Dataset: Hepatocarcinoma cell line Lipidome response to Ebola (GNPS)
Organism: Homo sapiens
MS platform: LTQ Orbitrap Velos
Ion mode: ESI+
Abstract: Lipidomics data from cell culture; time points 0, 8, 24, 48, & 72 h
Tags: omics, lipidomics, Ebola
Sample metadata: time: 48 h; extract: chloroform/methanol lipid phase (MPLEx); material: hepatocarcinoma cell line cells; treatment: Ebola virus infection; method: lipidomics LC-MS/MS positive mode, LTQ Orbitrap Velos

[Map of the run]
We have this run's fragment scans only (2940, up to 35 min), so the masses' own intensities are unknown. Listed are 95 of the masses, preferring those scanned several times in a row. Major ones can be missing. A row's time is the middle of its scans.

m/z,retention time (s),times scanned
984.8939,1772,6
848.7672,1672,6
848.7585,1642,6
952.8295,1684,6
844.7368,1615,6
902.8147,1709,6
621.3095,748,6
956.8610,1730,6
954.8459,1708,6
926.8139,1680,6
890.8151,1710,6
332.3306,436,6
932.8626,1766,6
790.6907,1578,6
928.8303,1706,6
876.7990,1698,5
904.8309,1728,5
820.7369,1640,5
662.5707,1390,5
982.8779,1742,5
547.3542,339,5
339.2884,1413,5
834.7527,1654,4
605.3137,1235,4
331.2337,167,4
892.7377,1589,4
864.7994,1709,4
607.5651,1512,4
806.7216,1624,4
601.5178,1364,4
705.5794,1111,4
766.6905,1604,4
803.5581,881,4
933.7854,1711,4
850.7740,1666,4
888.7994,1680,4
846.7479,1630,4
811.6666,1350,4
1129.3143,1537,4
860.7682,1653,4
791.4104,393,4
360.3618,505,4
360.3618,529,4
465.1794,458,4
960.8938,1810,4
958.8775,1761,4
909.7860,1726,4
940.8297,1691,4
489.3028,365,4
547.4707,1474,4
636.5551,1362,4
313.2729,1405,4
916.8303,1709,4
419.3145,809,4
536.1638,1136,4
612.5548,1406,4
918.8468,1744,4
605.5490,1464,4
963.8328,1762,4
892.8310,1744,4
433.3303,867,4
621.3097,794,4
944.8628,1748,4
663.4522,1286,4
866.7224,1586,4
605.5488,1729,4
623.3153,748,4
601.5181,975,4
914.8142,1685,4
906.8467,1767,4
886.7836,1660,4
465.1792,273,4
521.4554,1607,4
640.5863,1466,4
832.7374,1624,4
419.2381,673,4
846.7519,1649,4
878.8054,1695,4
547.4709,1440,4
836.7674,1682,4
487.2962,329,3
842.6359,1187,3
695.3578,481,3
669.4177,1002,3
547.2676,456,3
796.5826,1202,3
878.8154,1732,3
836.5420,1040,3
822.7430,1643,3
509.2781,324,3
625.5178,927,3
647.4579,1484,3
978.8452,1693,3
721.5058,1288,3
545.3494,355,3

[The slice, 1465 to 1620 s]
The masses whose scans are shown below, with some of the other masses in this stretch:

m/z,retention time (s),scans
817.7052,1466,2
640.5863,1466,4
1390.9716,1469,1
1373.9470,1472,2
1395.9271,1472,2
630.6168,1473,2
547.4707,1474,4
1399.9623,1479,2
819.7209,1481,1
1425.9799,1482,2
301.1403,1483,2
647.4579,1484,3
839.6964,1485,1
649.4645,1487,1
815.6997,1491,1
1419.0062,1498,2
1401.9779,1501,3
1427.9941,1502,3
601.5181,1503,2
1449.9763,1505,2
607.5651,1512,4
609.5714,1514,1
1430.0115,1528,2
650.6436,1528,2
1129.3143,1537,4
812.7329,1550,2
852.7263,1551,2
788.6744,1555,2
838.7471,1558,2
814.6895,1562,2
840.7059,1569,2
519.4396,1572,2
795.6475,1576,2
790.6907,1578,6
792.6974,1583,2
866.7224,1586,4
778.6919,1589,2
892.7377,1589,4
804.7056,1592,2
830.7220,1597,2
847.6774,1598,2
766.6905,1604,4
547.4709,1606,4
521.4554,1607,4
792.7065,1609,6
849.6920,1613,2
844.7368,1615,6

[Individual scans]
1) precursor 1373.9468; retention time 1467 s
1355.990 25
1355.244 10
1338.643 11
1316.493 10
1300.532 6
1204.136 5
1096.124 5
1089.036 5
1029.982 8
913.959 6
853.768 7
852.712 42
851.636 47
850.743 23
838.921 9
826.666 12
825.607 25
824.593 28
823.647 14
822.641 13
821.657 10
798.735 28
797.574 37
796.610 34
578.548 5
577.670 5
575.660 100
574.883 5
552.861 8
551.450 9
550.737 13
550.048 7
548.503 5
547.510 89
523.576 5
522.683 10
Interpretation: Tentative composition C75H139O17P2+. This ion alone may not settle the call. Much of the strong signal is not assigned to this ion.

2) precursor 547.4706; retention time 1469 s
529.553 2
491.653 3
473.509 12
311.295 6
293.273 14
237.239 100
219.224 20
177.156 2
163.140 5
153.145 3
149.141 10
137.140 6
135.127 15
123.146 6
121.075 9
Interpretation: Tentative composition C35H63O4+. A better scan would help confirm this. Much of the strong signal is not assigned to this ion.

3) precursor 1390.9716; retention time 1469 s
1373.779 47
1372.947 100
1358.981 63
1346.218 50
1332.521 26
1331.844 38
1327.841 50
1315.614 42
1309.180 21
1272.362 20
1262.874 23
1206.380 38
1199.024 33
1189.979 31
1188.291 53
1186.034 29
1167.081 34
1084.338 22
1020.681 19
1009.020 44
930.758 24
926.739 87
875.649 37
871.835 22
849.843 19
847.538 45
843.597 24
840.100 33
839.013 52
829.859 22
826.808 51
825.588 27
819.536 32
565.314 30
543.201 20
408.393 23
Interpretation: Tentative composition C75H142NO17P2+.

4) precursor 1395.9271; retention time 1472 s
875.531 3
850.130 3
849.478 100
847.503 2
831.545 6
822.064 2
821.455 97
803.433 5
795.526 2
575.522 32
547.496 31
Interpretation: Tentative composition C75H138NaO17P2+. A better scan would help confirm this. Much of the strong signal is not assigned to this ion.

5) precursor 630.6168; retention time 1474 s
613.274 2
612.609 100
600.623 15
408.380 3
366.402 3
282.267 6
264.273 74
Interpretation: Tentatively the lipid Cer 42:2;O2 (C42H81NO3, [M+H-H2O]+). A better scan would help confirm this. Confidence 0.63.
Peak assignments:
  612.609 = C42H78NO+ (loss of H2O)

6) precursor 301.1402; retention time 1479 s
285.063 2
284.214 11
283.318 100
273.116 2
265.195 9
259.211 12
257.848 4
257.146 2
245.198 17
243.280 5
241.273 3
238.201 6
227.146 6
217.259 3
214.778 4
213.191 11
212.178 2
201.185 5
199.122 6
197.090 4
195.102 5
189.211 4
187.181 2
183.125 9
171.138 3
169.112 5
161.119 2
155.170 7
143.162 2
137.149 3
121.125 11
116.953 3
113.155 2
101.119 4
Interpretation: Ion formula C16H22NaO4+; adduct and structure open. This ion alone may not settle the call. Much of the strong signal is not assigned to this ion.

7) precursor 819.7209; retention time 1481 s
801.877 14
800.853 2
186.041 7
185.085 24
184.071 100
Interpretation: Tentative composition C47H98N2O6P+. What was isolated is the M+2 isotope of that ion.

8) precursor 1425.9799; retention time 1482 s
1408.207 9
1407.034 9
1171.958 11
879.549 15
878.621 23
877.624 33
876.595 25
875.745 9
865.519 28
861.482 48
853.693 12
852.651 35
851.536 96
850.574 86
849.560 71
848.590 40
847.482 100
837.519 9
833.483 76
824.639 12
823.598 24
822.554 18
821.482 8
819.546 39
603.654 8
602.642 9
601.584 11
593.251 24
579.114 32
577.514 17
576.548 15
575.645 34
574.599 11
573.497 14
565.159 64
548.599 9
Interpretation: Tentative composition C77H144NaO17P2+. A better scan would help confirm this. Much of the strong signal is not assigned to this ion.

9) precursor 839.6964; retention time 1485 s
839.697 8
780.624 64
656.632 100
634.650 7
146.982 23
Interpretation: C47H97N2NaO6P+; most likely C47H97N2O6P as [M+Na]+. No structure assigned. Confidence 0.76.
Peak assignments:
  146.982 = C2H5NaO4P+
  634.650 = C42H84NO2+
  780.624 = C44H88NNaO6P+ (loss of C3H9N)
  839.697 = C47H97N2NaO6P+ precursor

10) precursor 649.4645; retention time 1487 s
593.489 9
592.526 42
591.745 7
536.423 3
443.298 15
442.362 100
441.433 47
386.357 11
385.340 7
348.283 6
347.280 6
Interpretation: Tentative composition C42H64O3P+. What was isolated is the M+2 isotope of that ion.

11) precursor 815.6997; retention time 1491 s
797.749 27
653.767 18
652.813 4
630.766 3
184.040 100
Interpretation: Tentative composition C47H96N2O6P+. A better scan would help confirm this.

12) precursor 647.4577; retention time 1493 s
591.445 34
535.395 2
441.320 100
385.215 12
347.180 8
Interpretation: Tentative composition C42H64O3P+. A better scan would help confirm this.

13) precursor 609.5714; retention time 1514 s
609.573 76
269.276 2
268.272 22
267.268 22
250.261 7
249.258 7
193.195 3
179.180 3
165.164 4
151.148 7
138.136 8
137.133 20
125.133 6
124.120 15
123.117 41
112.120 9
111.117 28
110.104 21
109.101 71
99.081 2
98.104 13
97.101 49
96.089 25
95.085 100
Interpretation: Small ions: 151.148 C11H19+, 137.133 C10H17+, 125.133 C9H17+, 123.117 C9H15+, 111.117 C8H15+, 109.101 C8H13+, 97.101 C7H13+, 95.085 C7H11+. Candidate ion formulas, none certain: C41H73N2O+ 0.12.

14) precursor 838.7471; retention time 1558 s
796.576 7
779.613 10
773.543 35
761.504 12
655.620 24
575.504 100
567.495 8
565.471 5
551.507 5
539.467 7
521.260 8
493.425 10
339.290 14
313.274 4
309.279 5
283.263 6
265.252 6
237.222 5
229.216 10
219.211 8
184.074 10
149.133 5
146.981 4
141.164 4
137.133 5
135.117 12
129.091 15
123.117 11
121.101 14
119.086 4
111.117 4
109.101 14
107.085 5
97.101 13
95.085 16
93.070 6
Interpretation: Small ions: 149.133 C11H17+, 137.133 C10H17+, 135.117 C10H15+, 129.091 C7H13O2+, 123.117 C9H15+, 121.101 C9H13+, 109.101 C8H13+, 97.101 C7H13+, 95.085 C7H11+, 93.070 C7H9+.

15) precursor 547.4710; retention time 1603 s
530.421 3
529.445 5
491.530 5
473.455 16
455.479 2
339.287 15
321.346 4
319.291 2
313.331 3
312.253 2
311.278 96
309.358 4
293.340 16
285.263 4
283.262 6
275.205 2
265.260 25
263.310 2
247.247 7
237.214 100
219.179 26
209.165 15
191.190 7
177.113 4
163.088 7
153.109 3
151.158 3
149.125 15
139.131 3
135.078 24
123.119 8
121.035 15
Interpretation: Tentative composition C35H63O4+. A better scan would help confirm this. Much of the strong signal is not assigned to this ion.

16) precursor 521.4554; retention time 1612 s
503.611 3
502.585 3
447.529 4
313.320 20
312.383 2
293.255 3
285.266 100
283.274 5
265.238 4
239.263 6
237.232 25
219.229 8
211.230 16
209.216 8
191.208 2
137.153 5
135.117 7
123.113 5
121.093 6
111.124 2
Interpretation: Ion formula C33H61O4+; adduct and structure open. A better scan would help confirm this. Much of the strong signal is not assigned to this ion.

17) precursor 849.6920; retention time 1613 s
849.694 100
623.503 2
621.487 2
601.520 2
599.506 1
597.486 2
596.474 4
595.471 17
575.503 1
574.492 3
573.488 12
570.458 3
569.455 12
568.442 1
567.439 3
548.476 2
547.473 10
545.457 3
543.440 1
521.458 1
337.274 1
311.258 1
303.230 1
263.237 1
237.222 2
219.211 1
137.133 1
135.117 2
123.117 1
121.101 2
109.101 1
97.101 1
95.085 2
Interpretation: Tentative composition C53H94NaO6+.
Peak assignments:
  95.085 = C7H11+
  109.101 = C8H13+
  121.101 = C9H13+
  123.117 = C9H15+
  135.117 = C10H15+
  137.133 = C10H17+
  219.211 = C16H27+
  237.222 = C16H29O+
  303.230 = C18H32NaO2+
  311.258 = C19H35O3+
  521.458 = C33H61O4+
  545.457 = C35H61O4+
  547.473 = C35H63O4+
  573.488 = C37H65O4+
  575.503 = C37H67O4+
  601.520 = C39H69O4+
  621.487 = C39H66NaO4+
  849.694 = C53H94NaO6+ precursor

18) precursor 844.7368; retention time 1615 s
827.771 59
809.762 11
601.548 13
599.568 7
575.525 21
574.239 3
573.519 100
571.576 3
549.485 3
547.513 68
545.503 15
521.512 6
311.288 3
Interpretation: Tentative composition C53H98NO6+.

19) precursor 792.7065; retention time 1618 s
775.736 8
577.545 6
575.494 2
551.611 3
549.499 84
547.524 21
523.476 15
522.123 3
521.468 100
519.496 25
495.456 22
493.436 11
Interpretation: Tentative composition C49H94NO6+.

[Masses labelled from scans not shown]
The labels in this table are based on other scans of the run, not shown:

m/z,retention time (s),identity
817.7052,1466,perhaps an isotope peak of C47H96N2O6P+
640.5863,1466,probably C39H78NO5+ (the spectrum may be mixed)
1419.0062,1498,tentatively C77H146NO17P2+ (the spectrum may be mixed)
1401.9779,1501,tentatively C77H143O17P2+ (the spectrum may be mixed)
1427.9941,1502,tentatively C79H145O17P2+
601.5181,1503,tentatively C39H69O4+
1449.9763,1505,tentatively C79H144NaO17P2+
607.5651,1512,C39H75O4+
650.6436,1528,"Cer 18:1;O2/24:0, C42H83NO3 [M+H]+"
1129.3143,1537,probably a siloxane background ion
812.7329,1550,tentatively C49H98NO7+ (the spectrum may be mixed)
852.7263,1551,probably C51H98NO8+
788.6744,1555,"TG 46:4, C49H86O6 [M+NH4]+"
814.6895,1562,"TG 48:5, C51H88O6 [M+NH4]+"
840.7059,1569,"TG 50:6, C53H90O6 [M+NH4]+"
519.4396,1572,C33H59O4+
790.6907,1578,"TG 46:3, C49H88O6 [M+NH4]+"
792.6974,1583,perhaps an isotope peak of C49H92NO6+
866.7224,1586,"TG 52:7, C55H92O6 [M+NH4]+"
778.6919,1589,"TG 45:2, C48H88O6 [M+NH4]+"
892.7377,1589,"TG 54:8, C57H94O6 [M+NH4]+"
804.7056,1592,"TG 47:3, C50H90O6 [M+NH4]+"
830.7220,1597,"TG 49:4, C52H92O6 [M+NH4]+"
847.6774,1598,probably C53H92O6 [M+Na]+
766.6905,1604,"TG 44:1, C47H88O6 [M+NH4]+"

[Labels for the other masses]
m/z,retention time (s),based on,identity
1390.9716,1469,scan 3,tentatively C75H142NO17P2+
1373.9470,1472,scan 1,tentatively C75H139O17P2+ (the spectrum may be mixed)
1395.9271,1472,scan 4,tentatively C75H138NaO17P2+ (the spectrum may be mixed)
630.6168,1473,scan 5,"tentatively Cer 42:2;O2, C42H81NO3 [M+H-H2O]+"
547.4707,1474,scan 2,tentatively C35H63O4+ (the spectrum may be mixed)
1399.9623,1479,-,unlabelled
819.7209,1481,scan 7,perhaps an isotope peak of C47H98N2O6P+
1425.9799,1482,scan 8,tentatively C77H144NaO17P2+ (the spectrum may be mixed)
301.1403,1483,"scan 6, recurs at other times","probably C16H22NaO4+ (the spectrum may be mixed) (perhaps background, or a peak's tail)"
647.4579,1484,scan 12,tentatively C42H64O3P+
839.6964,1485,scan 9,probably C47H97N2O6P [M+Na]+
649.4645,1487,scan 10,perhaps an isotope peak of C42H64O3P+
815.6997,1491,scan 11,tentatively C47H96N2O6P+
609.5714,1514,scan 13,unlabelled
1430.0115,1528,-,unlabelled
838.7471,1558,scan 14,unlabelled
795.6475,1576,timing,probably [M+Na]+ of the molecule that gives 790.6907 (TG 46:3)
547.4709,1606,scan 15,tentatively C35H63O4+ (the spectrum may be mixed)
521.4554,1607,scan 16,probably C33H61O4+ (the spectrum may be mixed)
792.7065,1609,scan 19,tentatively C49H94NO6+
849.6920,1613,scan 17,tentatively C53H94NaO6+
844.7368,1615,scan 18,tentatively C53H98NO6+

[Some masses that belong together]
- At 1578 s, 2 masses probably come from one molecule, TG 46:3 (C49H88O6): 790.6907 [M+NH4]+ and 795.6475 [M+Na]+.